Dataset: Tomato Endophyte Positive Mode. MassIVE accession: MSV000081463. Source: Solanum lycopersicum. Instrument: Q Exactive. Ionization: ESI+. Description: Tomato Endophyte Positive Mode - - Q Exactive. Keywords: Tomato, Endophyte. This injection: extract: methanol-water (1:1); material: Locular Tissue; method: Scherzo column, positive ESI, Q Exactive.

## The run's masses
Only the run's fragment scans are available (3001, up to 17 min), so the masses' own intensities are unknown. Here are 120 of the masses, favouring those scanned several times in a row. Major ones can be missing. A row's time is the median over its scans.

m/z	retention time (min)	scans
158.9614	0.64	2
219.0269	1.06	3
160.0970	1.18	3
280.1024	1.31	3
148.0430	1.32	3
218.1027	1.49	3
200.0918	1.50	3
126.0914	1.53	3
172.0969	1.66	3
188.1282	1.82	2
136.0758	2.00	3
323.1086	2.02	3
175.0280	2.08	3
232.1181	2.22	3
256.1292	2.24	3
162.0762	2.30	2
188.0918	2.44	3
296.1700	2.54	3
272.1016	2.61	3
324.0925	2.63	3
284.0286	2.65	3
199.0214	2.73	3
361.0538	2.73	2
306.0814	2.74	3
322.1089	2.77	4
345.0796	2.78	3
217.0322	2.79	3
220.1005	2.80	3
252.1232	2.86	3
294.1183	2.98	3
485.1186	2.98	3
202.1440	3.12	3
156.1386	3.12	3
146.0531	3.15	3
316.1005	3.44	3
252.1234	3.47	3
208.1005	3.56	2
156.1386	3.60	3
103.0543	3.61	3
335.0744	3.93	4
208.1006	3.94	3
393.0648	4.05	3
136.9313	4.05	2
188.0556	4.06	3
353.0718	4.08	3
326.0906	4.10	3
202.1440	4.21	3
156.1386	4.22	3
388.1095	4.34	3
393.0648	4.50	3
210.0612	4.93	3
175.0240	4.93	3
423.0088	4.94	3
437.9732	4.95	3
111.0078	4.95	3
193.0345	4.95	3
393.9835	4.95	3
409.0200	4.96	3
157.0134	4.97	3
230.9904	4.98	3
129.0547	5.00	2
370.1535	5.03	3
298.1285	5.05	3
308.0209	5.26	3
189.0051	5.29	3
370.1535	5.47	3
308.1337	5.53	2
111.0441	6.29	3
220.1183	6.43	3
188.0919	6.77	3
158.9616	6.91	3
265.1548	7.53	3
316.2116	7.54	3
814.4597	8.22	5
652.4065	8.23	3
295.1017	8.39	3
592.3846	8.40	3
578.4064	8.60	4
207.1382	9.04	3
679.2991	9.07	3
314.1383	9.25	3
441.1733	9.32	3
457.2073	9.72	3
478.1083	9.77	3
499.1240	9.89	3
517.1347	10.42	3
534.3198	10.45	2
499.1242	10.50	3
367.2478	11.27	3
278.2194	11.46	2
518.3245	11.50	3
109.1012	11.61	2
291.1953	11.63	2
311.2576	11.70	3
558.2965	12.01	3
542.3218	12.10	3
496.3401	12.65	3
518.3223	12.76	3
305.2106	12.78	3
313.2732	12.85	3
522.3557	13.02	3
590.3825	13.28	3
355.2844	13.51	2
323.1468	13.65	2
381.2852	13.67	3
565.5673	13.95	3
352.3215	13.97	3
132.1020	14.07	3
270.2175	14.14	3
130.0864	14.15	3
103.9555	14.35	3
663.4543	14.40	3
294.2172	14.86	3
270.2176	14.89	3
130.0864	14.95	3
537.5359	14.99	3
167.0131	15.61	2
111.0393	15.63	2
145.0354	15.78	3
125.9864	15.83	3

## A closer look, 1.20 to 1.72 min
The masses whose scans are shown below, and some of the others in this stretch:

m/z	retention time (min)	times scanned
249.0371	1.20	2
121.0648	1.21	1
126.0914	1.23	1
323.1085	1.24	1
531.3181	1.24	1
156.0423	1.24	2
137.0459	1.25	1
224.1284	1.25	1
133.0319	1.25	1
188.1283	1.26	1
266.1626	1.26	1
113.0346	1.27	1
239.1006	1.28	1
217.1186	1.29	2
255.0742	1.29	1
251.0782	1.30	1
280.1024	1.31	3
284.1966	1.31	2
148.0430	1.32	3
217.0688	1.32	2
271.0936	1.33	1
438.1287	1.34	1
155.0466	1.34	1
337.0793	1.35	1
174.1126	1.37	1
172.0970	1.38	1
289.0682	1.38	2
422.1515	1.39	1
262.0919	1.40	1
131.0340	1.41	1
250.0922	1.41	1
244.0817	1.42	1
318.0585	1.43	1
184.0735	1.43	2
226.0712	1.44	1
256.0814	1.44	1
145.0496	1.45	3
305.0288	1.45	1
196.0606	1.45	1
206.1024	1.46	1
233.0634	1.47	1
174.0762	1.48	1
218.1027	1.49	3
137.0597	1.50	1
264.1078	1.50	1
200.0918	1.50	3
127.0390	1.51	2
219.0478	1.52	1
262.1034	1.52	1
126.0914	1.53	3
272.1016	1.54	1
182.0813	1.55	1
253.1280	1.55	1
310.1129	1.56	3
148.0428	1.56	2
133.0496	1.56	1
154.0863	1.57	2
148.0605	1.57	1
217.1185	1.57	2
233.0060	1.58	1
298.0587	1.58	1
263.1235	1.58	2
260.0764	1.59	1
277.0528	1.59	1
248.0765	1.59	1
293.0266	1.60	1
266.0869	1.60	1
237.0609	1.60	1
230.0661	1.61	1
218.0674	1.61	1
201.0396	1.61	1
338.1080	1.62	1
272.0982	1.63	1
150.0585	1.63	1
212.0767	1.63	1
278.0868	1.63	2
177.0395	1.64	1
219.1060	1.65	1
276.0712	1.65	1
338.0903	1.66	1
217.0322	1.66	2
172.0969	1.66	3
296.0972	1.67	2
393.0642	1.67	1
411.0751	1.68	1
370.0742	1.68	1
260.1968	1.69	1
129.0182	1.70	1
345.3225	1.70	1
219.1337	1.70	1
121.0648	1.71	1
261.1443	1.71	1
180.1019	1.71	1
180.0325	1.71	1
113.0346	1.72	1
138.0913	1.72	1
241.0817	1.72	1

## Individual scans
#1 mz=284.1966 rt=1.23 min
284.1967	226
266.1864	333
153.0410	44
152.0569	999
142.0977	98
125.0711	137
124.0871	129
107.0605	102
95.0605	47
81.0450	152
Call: Tentative composition C14H26N3O3+. A better scan would help confirm this.

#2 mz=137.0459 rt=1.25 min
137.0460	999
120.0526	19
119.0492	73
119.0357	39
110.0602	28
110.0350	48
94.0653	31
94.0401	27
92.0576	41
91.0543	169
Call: Composition C5H5N4O+; not identified further.

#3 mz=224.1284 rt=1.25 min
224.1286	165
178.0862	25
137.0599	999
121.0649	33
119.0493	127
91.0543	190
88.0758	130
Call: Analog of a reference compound (CC(O)CNCCc1ccc(O)c(O)c1); mass difference +12.0000, +C. So [M+H]+ of C12H17NO3.
Annotated peaks: 88.0758 = C4H10NO+; 91.0543 = C7H7+; 119.0493 = C8H7O+; 137.0599 = C8H9O2+ (loss of C4H9NO); 224.1286 = C12H18NO3+ precursor

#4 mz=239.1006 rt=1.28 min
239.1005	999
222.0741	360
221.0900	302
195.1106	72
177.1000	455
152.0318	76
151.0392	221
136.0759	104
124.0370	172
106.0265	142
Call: C9H16N2NaO4+; most likely C9H16N2O4 as [M+Na]+. No structure assigned. Likely class: Carboxylic acids and derivatives.
Annotated peaks: 106.0265 = C4H5NNaO+; 124.0370 = C4H7NNaO2+; 136.0759 = C8H10NO+; 151.0392 = C8H7O3+; 152.0318 = C5H7NNaO3+ (loss of C4H9NO); 177.1000 = C8H14N2NaO+ (loss of CH2O3); 195.1106 = C8H16N2NaO2+ (loss of CO2); 221.0900 = C9H14N2NaO3+ (loss of H2O); 222.0741 = C9H13NNaO4+ (loss of NH3); 239.1005 = C9H16N2NaO4+ precursor

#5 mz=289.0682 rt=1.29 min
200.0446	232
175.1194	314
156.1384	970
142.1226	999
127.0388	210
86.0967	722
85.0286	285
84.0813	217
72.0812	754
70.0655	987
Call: Low-mass fragments fit 86.0967 C5H12N+, 85.0286 C4H5O2+, 84.0813 C5H10N+, 72.0812 C4H10N+, 70.0655 C4H8N+. Commonly read as 86.0967 (leucine or isoleucine immonium), 84.0813 (lysine or pipecolate immonium), 70.0655 (proline immonium), though other structures fit.

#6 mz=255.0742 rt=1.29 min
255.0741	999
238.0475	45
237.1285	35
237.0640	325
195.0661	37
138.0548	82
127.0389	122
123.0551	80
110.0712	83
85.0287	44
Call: Appears at about the same time as scan 4, and together they fit one molecule, C9H16N2O4, as [M+Na]+ there and [M+K]+ here. The ion is then C9H16KN2O4+.
Annotated peaks: 85.0287 = C4H5O2+; 123.0551 = C6H7N2O+; 127.0389 = C6H7O3+; 138.0548 = C7H8NO2+; 237.0640 = C9H14KN2O3+ (loss of H2O); 238.0475 = C9H13KNO4+ (loss of NH3); 255.0741 = C9H16KN2O4+ precursor

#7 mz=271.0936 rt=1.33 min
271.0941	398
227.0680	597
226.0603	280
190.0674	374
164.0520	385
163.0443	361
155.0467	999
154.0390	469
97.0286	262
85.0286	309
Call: Low-mass fragments fit 97.0286 C5H5O2+, 85.0286 C4H5O2+.

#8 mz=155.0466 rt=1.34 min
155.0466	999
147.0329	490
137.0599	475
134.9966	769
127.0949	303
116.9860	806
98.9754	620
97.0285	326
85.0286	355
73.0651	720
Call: Low-mass fragments fit 97.0285 C5H5O2+, 85.0286 C4H5O2+, 73.0651 C4H9O+.

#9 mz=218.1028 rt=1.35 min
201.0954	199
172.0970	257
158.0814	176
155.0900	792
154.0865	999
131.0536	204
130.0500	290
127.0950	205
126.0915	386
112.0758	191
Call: C9H16NO5+; most likely C9H15NO5 as [M+H]+. No structure assigned. Likely class: Carboxylic acids and derivatives.
Annotated peaks: 112.0758 = C6H10NO+; 126.0915 = C7H12NO+ (loss of C2H4O4); 130.0500 = C5H8NO3+ (loss of C4H8O2); 154.0865 = C8H12NO2+ (loss of CH2O2 + H2O); 158.0814 = C7H12NO3+ (loss of C2H4O2); 172.0970 = C8H14NO3+ (loss of CH2O2)
Candidates for C9H15NO5 [M+H]+, with the chance of each: CC(=O)C(C)NC(CCC(=O)O)C(=O)O (in silico), p=0.18; not listed, p=0.82

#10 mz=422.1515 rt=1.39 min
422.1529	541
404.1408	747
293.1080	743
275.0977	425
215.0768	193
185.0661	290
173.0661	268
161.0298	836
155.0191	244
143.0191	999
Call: Losses from the precursor: H2O to 404.1408, C5H7NO3 to 293.1080.

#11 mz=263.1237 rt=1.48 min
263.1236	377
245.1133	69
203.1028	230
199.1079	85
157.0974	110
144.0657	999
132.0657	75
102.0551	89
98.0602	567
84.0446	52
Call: C10H19N2O6+; most likely C10H18N2O6 as [M+H]+. No structure assigned. Likely class: Carboxylic acids and derivatives.
Annotated peaks: 84.0446 = C4H6NO+; 98.0602 = C5H8NO+; 102.0551 = C4H8NO2+; 132.0657 = C5H10NO3+; 144.0657 = C6H10NO3+; 157.0974 = C7H13N2O2+; 199.1079 = C9H15N2O3+ (loss of CH2O2 + H2O); 203.1028 = C8H15N2O4+ (loss of C2H4O2); 245.1133 = C10H17N2O5+ (loss of H2O); 263.1236 = C10H19N2O6+ precursor

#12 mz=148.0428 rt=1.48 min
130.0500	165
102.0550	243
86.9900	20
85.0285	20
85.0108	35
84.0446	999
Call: Composition C5H10NO2S+; not identified further.
Annotated peaks: 84.0446 = C4H6NO+ (loss of CH4OS); 102.0550 = C4H8NO2+ (loss of CH2S)

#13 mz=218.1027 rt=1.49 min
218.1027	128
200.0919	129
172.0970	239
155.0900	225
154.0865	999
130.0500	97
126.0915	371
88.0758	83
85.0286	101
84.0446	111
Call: Composition C9H16NO5+; not identified further. Likely class: Carboxylic acids and derivatives.
Annotated peaks: 84.0446 = C4H6NO+; 85.0286 = C4H5O2+; 88.0758 = C4H10NO+; 126.0915 = C7H12NO+ (loss of C2H4O4); 130.0500 = C5H8NO3+ (loss of C4H8O2); 154.0865 = C8H12NO2+ (loss of CH2O2 + H2O); 172.0970 = C8H14NO3+ (loss of CH2O2); 200.0919 = C9H14NO4+ (loss of H2O); 218.1027 = C9H16NO5+ precursor

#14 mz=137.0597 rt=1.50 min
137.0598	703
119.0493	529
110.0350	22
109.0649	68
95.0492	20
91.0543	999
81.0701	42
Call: [M+H]+ of Phenylacetic acid (C8H8O2); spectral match. O=C(O)Cc1ccccc1.
Annotated peaks: 81.0701 = C6H9+ (loss of C2O2); 91.0543 = C7H7+ benzyl/tropylium; 95.0492 = C6H7O+ (loss of C2H2O); 109.0649 = C7H9O+ (loss of CO); 119.0493 = C8H7O+ (loss of H2O); 137.0598 = C8H9O2+ precursor

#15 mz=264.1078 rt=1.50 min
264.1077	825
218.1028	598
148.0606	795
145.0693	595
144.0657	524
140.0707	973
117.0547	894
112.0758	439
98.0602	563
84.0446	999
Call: C10H18NO7+; most likely C10H17NO7 as [M+H]+. No structure assigned.
Annotated peaks: 84.0446 = C4H6NO+; 98.0602 = C5H8NO+; 112.0758 = C6H10NO+; 117.0547 = C5H9O3+; 140.0707 = C7H10NO2+; 144.0657 = C6H10NO3+; 148.0606 = C5H10NO4+; 218.1028 = C9H16NO5+ (loss of CH2O2); 264.1077 = C10H18NO7+ precursor
Candidates for C10H17NO7 [M+H]+, with the chance of each: CC(O)C(NC(CCCC(=O)O)C(=O)O)C(=O)O, p=0.22; not listed, p=0.78

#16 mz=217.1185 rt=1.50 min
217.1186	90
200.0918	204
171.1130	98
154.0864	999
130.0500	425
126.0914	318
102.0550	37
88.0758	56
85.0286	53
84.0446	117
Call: C9H17N2O4+; most likely C9H16N2O4 as [M+H]+. No structure assigned. Likely class: Carboxylic acids and derivatives.
Annotated peaks: 84.0446 = C4H6NO+; 85.0286 = C4H5O2+; 88.0758 = C4H10NO+; 126.0914 = C7H12NO+ (loss of C2H5NO3); 130.0500 = C5H8NO3+ (loss of C4H9NO); 154.0864 = C8H12NO2+ (loss of CH5NO2); 171.1130 = C8H15N2O2+ (loss of CH2O2); 200.0918 = C9H14NO4+ (loss of NH3); 217.1186 = C9H17N2O4+ precursor
Candidates for C9H16N2O4 [M+H]+, with the chance of each: CC(=O)C(C)NC(CCC(N)=O)C(=O)O (in silico), p=0.15; 5-amino-2-morpholin-4-yl-5-oxopentanoic acid, NC(=O)CCC(C(=O)O)N1CCOCC1, p=0.13; not listed, p=0.72

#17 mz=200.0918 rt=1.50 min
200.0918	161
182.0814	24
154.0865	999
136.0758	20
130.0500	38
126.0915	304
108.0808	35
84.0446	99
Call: Comes out with scan 9, and the two masses fit one molecule, C9H15NO5, as [M+H]+ there and [M+H-H2O]+ here. The ion is then C9H14NO4+.
Annotated peaks: 84.0446 = C4H6NO+; 126.0915 = C7H12NO+ (loss of C2H2O3); 154.0865 = C8H12NO2+ (loss of CH2O2); 200.0918 = C9H14NO4+ precursor

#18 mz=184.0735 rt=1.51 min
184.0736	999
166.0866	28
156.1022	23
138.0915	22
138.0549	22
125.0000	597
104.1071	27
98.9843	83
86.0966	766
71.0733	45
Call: [M]+ of Phosphocholine (C5H15NO4P); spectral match. C[N+](C)(C)CCOP(=O)(O)O.
Annotated peaks: 86.0966 = C5H12N+ (loss of H3PO4); 98.9843 = H4O4P+ (loss of C5H11N); 104.1071 = C5H14NO+ choline; 125.0000 = C2H6O4P+ (loss of C3H9N); 184.0736 = C5H15NO4P+ precursor

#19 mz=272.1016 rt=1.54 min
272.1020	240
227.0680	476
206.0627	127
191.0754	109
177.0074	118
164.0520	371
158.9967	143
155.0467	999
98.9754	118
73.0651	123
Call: Low-mass fragments fit 73.0651 C4H9O+.

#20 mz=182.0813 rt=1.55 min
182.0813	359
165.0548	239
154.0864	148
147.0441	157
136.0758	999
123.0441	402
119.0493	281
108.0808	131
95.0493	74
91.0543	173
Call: Composition C9H12NO3+; not identified further. Likely class: Carboxylic acids and derivatives. May be an in-source fragment.
Annotated peaks: 91.0543 = C7H7+ (loss of C2H5NO3); 95.0493 = C6H7O+ (loss of C3H5NO2); 108.0808 = C7H10N+ (loss of C2H2O3); 119.0493 = C8H7O+ (loss of CH5NO2); 123.0441 = C7H7O2+ (loss of C2H5NO); 136.0758 = C8H10NO+ (loss of CH2O2); 147.0441 = C9H7O2+ (loss of H2O + NH3); 154.0864 = C8H12NO2+ (loss of CO); 165.0548 = C9H9O3+ (loss of NH3); 182.0813 = C9H12NO3+ precursor

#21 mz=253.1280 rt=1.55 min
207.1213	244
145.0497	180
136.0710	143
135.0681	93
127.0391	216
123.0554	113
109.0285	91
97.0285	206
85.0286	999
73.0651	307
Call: C10H21O7+; most likely C10H20O7 as [M+H]+. No structure assigned.
Annotated peaks: 73.0651 = C4H9O+; 85.0286 = C4H5O2+; 97.0285 = C5H5O2+; 109.0285 = C6H5O2+; 127.0391 = C6H7O3+

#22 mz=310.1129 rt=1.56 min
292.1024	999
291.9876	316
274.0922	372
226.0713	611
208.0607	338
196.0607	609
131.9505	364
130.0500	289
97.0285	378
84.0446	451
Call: C11H20NO9+; most likely C11H19NO9 as [M+H]+. No structure assigned.
Annotated peaks: 84.0446 = C4H6NO+; 97.0285 = C5H5O2+; 130.0500 = C5H8NO3+; 196.0607 = C9H10NO4+; 208.0607 = C10H10NO4+; 226.0713 = C10H12NO5+; 274.0922 = C11H16NO7+ (loss of 2 H2O); 292.1024 = C11H18NO8+ (loss of H2O)
Candidates for C11H19NO9 [M+H]+, with the chance of each: O=CC(NC(CCC(=O)O)C(=O)O)C(O)C(O)C(O)CO, p=0.08; 4-amino-6,8,9,10,11-pentahydroxy-5,7-dioxoundecanoic acid, NC(CCC(=O)O)C(=O)C(O)C(=O)C(O)C(O)C(O)CO, p=0.05; not listed, p=0.87

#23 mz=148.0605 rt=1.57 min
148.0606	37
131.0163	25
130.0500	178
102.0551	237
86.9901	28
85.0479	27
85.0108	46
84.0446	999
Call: Neutral formula C5H9NO4 ([M+H]+); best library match glutamic acid, SMILES C(CC(=O)O)C(N)C(=O)O. A positional isomer or stereoisomer could give the same spectrum. Belongs to Organic acids and derivatives > Carboxylic acids and derivatives.
Annotated peaks: 84.0446 = C4H6NO+ (loss of CH2O2 + H2O); 102.0551 = C4H8NO2+ (loss of CH2O2); 130.0500 = C5H8NO3+ (loss of H2O); 148.0606 = C5H10NO4+ precursor

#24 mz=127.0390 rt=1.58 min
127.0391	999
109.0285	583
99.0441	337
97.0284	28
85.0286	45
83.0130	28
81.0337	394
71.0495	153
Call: Level 3: related to the [M+H]+ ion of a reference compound, Cc1cc(O)c(C)o1, with +O -H2 (+13.9793 Da). Likely C6H6O3, observed as [M+H]+. Suggests CH2 oxidized to a carbonyl. The scaffold is a hypothesis.
Annotated peaks: 71.0495 = C4H7O+ (loss of C2O2); 81.0337 = C5H5O+ (loss of CH2O2); 83.0130 = C4H3O2+ (loss of C2H4O); 85.0286 = C4H5O2+ (loss of C2H2O); 99.0441 = C5H7O2+ (loss of CO); 109.0285 = C6H5O2+ (loss of H2O); 127.0391 = C6H7O3+ precursor

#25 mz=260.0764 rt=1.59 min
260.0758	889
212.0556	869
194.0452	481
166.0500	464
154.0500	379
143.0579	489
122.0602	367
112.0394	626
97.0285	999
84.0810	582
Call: Composition C10H14NO7+; not identified further.
Annotated peaks: 84.0810 = C5H10N+; 97.0285 = C5H5O2+; 112.0394 = C5H6NO2+; 122.0602 = C7H8NO+; 154.0500 = C7H8NO3+; 166.0500 = C8H8NO3+ (loss of C2H6O4); 194.0452 = C9H8NO4+; 212.0556 = C9H10NO5+ (loss of CH4O2); 260.0758 = C10H14NO7+ precursor

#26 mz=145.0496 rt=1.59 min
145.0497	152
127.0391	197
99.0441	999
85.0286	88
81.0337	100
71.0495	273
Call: Composition C6H9O4+; not identified further.
Annotated peaks: 71.0495 = C4H7O+ (loss of C2H2O3); 81.0337 = C5H5O+ (loss of CH2O2 + H2O); 85.0286 = C4H5O2+ (loss of C2H4O2); 99.0441 = C5H7O2+ (loss of CH2O2); 127.0391 = C6H7O3+ (loss of H2O); 145.0497 = C6H9O4+ precursor

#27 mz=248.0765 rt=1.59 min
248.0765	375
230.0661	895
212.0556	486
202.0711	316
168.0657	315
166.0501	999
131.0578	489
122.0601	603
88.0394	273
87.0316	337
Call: Composition C9H14NO7+; not identified further.
Annotated peaks: 88.0394 = C3H6NO2+; 122.0601 = C7H8NO+; 166.0501 = C8H8NO3+; 168.0657 = C8H10NO3+ (loss of CH4O4); 202.0711 = C8H12NO5+ (loss of CH2O2); 212.0556 = C9H10NO5+ (loss of 2 H2O); 230.0661 = C9H12NO6+ (loss of H2O); 248.0765 = C9H14NO7+ precursor

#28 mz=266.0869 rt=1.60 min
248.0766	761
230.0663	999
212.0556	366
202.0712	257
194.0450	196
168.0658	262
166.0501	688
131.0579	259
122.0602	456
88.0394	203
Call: C9H16NO8+; most likely C9H15NO8 as [M+H]+. No structure assigned.
Annotated peaks: 88.0394 = C3H6NO2+; 122.0602 = C7H8NO+; 166.0501 = C8H8NO3+; 168.0658 = C8H10NO3+; 194.0450 = C9H8NO4+; 202.0712 = C8H12NO5+ (loss of CH2O2 + H2O); 212.0556 = C9H10NO5+ (loss of 3 H2O); 230.0663 = C9H12NO6+ (loss of 2 H2O); 248.0766 = C9H14NO7+ (loss of H2O)
Candidates for C9H15NO8 [M+H]+, with the chance of each: O=C(O)CC(NCC(=O)C(O)C(O)CO)C(=O)O (in silico), p=0.14; O=C(O)CC(NCC1(O)OCC(O)C1O)C(=O)O (in silico), p=0.03; not listed, p=0.83

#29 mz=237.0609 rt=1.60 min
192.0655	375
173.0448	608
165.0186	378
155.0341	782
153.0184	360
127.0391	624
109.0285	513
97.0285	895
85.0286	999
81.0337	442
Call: Composition C8H13O8+; not identified further.
Annotated peaks: 81.0337 = C5H5O+; 85.0286 = C4H5O2+; 97.0285 = C5H5O2+; 109.0285 = C6H5O2+; 127.0391 = C6H7O3+; 153.0184 = C7H5O4+; 155.0341 = C7H7O4+; 165.0186 = C8H5O4+; 173.0448 = C7H9O5+ (loss of CH2O2 + H2O)

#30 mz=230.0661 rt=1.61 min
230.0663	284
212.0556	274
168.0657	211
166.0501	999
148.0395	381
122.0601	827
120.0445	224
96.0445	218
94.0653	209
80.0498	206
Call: Appears at about the same time as scan 28, and the two masses fit one molecule, C9H15NO8, as [M+H]+ there and [M+H-2H2O]+ here. The ion is then C9H12NO6+.
Annotated peaks: 80.0498 = C5H6N+; 94.0653 = C6H8N+; 96.0445 = C5H6NO+; 120.0445 = C7H6NO+; 122.0601 = C7H8NO+; 148.0395 = C8H6NO2+; 166.0501 = C8H8NO3+ (loss of CH2O2 + H2O); 168.0657 = C8H10NO3+ (loss of CH2O3); 212.0556 = C9H10NO5+ (loss of H2O); 230.0663 = C9H12NO6+ precursor

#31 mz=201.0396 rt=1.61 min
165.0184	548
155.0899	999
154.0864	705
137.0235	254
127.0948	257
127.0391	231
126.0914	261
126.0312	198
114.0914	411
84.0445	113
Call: C8H9O6+; most likely C8H8O6 as [M+H]+. No structure assigned. Some main peaks are unassigned, so the spectrum may be mixed.

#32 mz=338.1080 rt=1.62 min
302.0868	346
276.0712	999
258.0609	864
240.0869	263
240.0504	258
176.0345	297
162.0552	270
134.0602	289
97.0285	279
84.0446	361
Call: Composition C12H20NO10+; not identified further.
Annotated peaks: 84.0446 = C4H6NO+; 97.0285 = C5H5O2+; 134.0602 = C8H8NO+; 162.0552 = C9H8NO2+; 176.0345 = C9H6NO3+; 240.0504 = C10H10NO6+; 240.0869 = C11H14NO5+; 258.0609 = C10H12NO7+; 276.0712 = C10H14NO8+ (loss of C2H6O2); 302.0868 = C12H16NO8+ (loss of 2 H2O)

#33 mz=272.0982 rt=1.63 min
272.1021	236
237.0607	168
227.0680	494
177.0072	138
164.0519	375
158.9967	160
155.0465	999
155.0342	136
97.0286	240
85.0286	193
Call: Composition C8H18NO9+; not identified further. A better scan would help confirm this.

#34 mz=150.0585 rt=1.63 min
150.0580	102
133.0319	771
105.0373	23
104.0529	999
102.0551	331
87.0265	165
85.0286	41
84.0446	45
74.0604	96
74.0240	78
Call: Methionine, C5H11NO2S, [M+H]+, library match (level 2). SMILES C(=O)(O)C(N)CCSC. Belongs to Organic acids and derivatives / Carboxylic acids and derivatives.
Annotated peaks: 74.0240 = C2H4NO2+ (loss of C3H8S); 74.0604 = C3H8NO+ (loss of C2H4OS); 84.0446 = C4H6NO+; 85.0286 = C4H5O2+; 87.0265 = C4H7S+ (loss of CH5NO2); 102.0551 = C4H8NO2+ (loss of CH4S); 104.0529 = C4H10NS+ (loss of CH2O2); 105.0373 = C4H9OS+ (loss of CH3NO); 133.0319 = C5H9O2S+ (loss of NH3); 150.0580 = C5H12NO2S+ precursor

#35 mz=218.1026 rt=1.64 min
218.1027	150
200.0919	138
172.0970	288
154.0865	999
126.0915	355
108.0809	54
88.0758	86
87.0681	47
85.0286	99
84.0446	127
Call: C9H16NO5+; most likely C9H15NO5 as [M+H]+. No structure assigned. Likely class: Carboxylic acids and derivatives.
Annotated peaks: 84.0446 = C4H6NO+; 85.0286 = C4H5O2+; 88.0758 = C4H10NO+; 108.0809 = C7H10N+; 126.0915 = C7H12NO+ (loss of C2H4O4); 154.0865 = C8H12NO2+ (loss of CH2O2 + H2O); 172.0970 = C8H14NO3+ (loss of CH2O2); 200.0919 = C9H14NO4+ (loss of H2O); 218.1027 = C9H16NO5+ precursor
Candidates for C9H15NO5 [M+H]+, with the chance of each: CC(=O)C(C)NC(CCC(=O)O)C(=O)O (in silico), p=0.18; not listed, p=0.82

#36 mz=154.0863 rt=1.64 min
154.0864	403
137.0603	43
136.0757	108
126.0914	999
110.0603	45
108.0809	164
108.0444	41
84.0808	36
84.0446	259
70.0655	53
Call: Composition C8H12NO2+; not identified further.
Annotated peaks: 70.0655 = C4H8N+ (loss of C4H4O2); 84.0446 = C4H6NO+ (loss of C4H6O); 108.0444 = C6H6NO+ (loss of C2H6O); 108.0809 = C7H10N+ (loss of CH2O2); 110.0603 = C6H8NO+ (loss of C2H4O); 126.0914 = C7H12NO+ (loss of CO); 136.0757 = C8H10NO+ (loss of H2O); 137.0603 = C8H9O2+ (loss of NH3); 154.0864 = C8H12NO2+ precursor

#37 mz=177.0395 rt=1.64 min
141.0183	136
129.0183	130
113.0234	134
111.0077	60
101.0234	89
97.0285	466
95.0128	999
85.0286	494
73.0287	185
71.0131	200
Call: Tentative: Ascorbic acid (C6H8O6, [M+H]+), O=C1OC(C(O)CO)C(O)=C1O, or a close isomer. Alternative with the same formula: OCC(O)c1oc(O)c(O)c1O.
Annotated peaks: 71.0131 = C3H3O2+; 73.0287 = C3H5O2+; 85.0286 = C4H5O2+ (loss of C2H4O4); 95.0128 = C5H3O2+; 97.0285 = C5H5O2+ (loss of CH4O4); 101.0234 = C4H5O3+ (loss of C2H4O3); 111.0077 = C5H3O3+; 113.0234 = C5H5O3+ (loss of CH2O2 + H2O); 129.0183 = C5H5O4+ (loss of CH4O2); 141.0183 = C6H5O4+ (loss of 2 H2O)

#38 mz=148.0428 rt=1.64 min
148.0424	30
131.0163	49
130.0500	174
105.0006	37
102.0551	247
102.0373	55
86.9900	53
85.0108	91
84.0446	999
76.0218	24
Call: Composition C5H10NO2S+; not identified further.
Annotated peaks: 84.0446 = C4H6NO+ (loss of CH4OS); 85.0108 = C4H5S+ (loss of CH5NO2); 86.9900 = C3H3OS+ (loss of C2H7NO); 102.0373 = C4H8NS+ (loss of CH2O2); 102.0551 = C4H8NO2+ (loss of CH2S); 131.0163 = C5H7O2S+ (loss of NH3); 148.0424 = C5H10NO2S+ precursor

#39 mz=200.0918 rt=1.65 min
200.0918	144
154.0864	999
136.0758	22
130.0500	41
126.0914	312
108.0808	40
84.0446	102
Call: This mass peaks at the same time as that of scan 9, and the two masses fit one molecule, C9H15NO5, as [M+H]+ there and [M+H-H2O]+ here. That would make the ion C9H14NO4+.
Annotated peaks: 84.0446 = C4H6NO+; 108.0808 = C7H10N+ (loss of C2H4O4); 126.0914 = C7H12NO+ (loss of C2H2O3); 130.0500 = C5H8NO3+ (loss of C4H6O); 154.0864 = C8H12NO2+ (loss of CH2O2); 200.0918 = C9H14NO4+ precursor

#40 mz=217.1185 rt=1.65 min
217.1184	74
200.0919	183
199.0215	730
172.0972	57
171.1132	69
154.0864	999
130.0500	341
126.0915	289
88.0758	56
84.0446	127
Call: C9H17N2O4+; most likely C9H16N2O4 as [M+H]+. No structure assigned. Likely class: Carboxylic acids and derivatives.
Annotated peaks: 84.0446 = C4H6NO+; 88.0758 = C4H10NO+; 126.0915 = C7H12NO+ (loss of C2H5NO3); 130.0500 = C5H8NO3+ (loss of C4H9NO); 154.0864 = C8H12NO2+ (loss of CH5NO2); 171.1132 = C8H15N2O2+ (loss of CH2O2); 172.0972 = C8H14NO3+ (loss of CH3NO); 200.0919 = C9H14NO4+ (loss of NH3); 217.1184 = C9H17N2O4+ precursor
Candidates for C9H16N2O4 [M+H]+, with the chance of each: CC(=O)C(C)NC(CCC(N)=O)C(=O)O (in silico), p=0.15; 5-amino-2-morpholin-4-yl-5-oxopentanoic acid, NC(=O)CCC(C(=O)O)N1CCOCC1, p=0.13; not listed, p=0.72

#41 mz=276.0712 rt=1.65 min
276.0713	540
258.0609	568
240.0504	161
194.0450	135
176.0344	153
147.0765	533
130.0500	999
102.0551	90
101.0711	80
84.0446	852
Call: Tentative composition C10H14NO8+. Likely class: Carboxylic acids and derivatives.
Annotated peaks: 84.0446 = C4H6NO+; 102.0551 = C4H8NO2+; 130.0500 = C5H8NO3+; 176.0344 = C9H6NO3+; 194.0450 = C9H8NO4+; 240.0504 = C10H10NO6+ (loss of 2 H2O); 258.0609 = C10H12NO7+ (loss of H2O); 276.0713 = C10H14NO8+ precursor

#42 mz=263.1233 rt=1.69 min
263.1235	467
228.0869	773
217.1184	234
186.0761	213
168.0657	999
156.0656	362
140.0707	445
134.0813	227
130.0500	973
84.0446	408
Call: C10H19N2O6+; most likely C10H18N2O6 as [M+H]+. No structure assigned.
Annotated peaks: 84.0446 = C4H6NO+; 130.0500 = C5H8NO3+; 134.0813 = C5H12NO3+; 140.0707 = C7H10NO2+; 156.0656 = C7H10NO3+; 168.0657 = C8H10NO3+; 186.0761 = C8H12NO4+ (loss of C2H7NO2); 217.1184 = C9H17N2O4+ (loss of CH2O2); 228.0869 = C10H14NO5+ (loss of H2O + NH3); 263.1235 = C10H19N2O6+ precursor

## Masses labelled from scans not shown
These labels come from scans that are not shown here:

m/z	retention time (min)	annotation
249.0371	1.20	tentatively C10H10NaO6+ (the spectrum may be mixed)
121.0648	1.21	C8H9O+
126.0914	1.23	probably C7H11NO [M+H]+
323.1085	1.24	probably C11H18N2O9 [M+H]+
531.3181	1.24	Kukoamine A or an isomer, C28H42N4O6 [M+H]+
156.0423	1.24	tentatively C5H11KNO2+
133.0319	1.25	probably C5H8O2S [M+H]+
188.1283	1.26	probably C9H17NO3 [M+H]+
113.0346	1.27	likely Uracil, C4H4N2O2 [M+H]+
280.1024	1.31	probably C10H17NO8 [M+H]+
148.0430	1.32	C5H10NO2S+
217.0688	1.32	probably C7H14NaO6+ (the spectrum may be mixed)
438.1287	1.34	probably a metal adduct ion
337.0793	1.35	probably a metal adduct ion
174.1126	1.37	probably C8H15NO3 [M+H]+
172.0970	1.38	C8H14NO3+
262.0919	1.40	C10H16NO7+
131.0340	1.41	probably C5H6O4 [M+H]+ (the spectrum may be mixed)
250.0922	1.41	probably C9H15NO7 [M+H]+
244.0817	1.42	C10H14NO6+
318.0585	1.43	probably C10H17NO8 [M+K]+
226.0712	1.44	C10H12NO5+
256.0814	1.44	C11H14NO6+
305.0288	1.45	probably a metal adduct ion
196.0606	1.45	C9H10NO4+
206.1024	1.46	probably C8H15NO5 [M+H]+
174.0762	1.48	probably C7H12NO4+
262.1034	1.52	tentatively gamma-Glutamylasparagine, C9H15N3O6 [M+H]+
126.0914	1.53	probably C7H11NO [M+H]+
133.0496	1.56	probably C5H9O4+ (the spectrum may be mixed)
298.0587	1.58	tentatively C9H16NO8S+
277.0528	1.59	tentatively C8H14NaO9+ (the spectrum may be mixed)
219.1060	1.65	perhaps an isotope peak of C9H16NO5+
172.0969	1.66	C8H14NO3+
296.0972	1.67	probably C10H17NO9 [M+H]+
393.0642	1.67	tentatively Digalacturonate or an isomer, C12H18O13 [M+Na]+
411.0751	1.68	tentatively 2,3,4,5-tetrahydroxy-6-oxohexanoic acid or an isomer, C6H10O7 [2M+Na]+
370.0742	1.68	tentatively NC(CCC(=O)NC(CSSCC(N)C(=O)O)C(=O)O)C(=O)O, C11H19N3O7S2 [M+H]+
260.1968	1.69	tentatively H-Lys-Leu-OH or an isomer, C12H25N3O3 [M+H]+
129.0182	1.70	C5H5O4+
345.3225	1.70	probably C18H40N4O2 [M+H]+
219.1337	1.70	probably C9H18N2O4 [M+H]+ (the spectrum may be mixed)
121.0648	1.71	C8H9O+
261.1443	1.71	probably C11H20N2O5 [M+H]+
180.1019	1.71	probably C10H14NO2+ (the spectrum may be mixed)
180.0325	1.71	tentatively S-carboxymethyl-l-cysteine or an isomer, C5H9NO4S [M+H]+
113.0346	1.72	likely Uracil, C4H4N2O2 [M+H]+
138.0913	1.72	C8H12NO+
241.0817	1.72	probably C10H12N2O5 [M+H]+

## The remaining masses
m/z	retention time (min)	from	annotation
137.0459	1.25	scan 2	probably C5H5N4O+
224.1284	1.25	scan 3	probably C12H17NO3 [M+H]+
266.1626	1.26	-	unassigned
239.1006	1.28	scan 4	probably C9H16N2O4 [M+Na]+
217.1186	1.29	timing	probably [M+H]+ of the molecule that gives 239.1006 (C9H16N2O4)
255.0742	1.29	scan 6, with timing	probably [M+K]+ of the molecule that gives 239.1006 (C9H16N2O4)
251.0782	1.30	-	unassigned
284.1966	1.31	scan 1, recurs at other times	tentatively C14H26N3O3+ (perhaps background, or a peak's tail)
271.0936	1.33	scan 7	unassigned
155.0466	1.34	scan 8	unassigned
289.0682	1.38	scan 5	unassigned
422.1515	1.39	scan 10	unassigned
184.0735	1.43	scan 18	putatively Phosphocholine, C5H15NO4P [M]+
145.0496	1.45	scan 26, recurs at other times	C6H9O4+ (perhaps background, or a peak's tail)
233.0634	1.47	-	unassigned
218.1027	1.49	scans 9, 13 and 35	probably C9H15NO5 [M+H]+
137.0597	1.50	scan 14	putatively Phenylacetic acid, C8H8O2 [M+H]+
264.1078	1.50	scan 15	probably C10H17NO7 [M+H]+
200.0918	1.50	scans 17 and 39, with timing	probably [M+H-NH3]+ of the molecule that gives 217.1185 (C9H16N2O4)
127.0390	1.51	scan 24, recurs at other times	probably C6H6O3 [M+H]+ (perhaps background, or a peak's tail)
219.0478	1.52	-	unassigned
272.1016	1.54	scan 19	unassigned
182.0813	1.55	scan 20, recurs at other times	C9H12NO3+ (perhaps background, or a peak's tail)
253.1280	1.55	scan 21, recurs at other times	probably C10H20O7 [M+H]+ (perhaps background, or a peak's tail)
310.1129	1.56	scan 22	probably C11H19NO9 [M+H]+
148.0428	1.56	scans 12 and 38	C5H10NO2S+
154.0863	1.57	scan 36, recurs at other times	C8H12NO2+ (perhaps background, or a peak's tail)
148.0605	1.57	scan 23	putatively glutamic acid, C5H9NO4 [M+H]+
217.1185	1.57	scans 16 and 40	probably C9H16N2O4 [M+H]+
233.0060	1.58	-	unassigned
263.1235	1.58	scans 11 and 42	probably C10H18N2O6 [M+H]+
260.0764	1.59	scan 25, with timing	probably [M+H-2H2O]+ of the molecule that gives 296.0972 (C10H17NO9)
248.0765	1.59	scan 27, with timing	probably [M+H-H2O]+ of the molecule that gives 266.0869 (C9H15NO8)
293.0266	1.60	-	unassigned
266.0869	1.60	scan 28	probably C9H15NO8 [M+H]+
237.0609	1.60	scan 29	C8H13O8+
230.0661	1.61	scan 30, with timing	probably [M+H-2H2O]+ of the molecule that gives 266.0869 (C9H15NO8)
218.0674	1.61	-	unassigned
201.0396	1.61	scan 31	probably C8H8O6 [M+H]+ (the spectrum may be mixed)
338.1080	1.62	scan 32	C12H20NO10+
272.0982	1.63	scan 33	probably C8H18NO9+
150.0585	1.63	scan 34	putatively Methionine, C5H11NO2S [M+H]+
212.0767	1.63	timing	probably [M+NH4]+ of the molecule that gives 411.0751 (tentatively 2,3,4,5-tetrahydroxy-6-oxohexanoic acid or an isomer)
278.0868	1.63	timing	probably [M+H-H2O]+ of the molecule that gives 296.0972 (C10H17NO9)
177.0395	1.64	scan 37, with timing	tentatively Ascorbic acid or an isomer, C6H8O6 [M+H]+, though it may just be [M+H-H2O]+ of the molecule that gives 411.0751 (tentatively 2,3,4,5-tetrahydroxy-6-oxohexanoic acid or an isomer)
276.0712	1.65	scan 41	tentatively C10H14NO8+
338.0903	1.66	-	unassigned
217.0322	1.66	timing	probably [M+Na]+ of the molecule that gives 411.0751 (tentatively 2,3,4,5-tetrahydroxy-6-oxohexanoic acid or an isomer)

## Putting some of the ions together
- At 1.28 min, 3 masses probably come from one molecule, C9H16N2O4: 239.1006 [M+Na]+, 217.1186 [M+H]+ and 255.0742 [M+K]+.
- At 1.57 min, 2 masses probably come from one molecule, C9H16N2O4: 217.1185 [M+H]+ and 200.0918 [M+H-NH3]+.
- At 1.60 min, 3 masses probably come from one molecule, C9H15NO8: 266.0869 [M+H]+, 248.0765 [M+H-H2O]+ and 230.0661 [M+H-2H2O]+.
- At 1.67 min, 3 masses probably come from one molecule, C10H17NO9: 296.0972 [M+H]+, 278.0868 [M+H-H2O]+ and 260.0764 [M+H-2H2O]+.
- At 1.68 min, 3 masses probably come from one molecule, tentatively 2,3,4,5-tetrahydroxy-6-oxohexanoic acid or an isomer (C6H10O7): 411.0751 [2M+Na]+, 217.0322 [M+Na]+ and 212.0767 [M+NH4]+.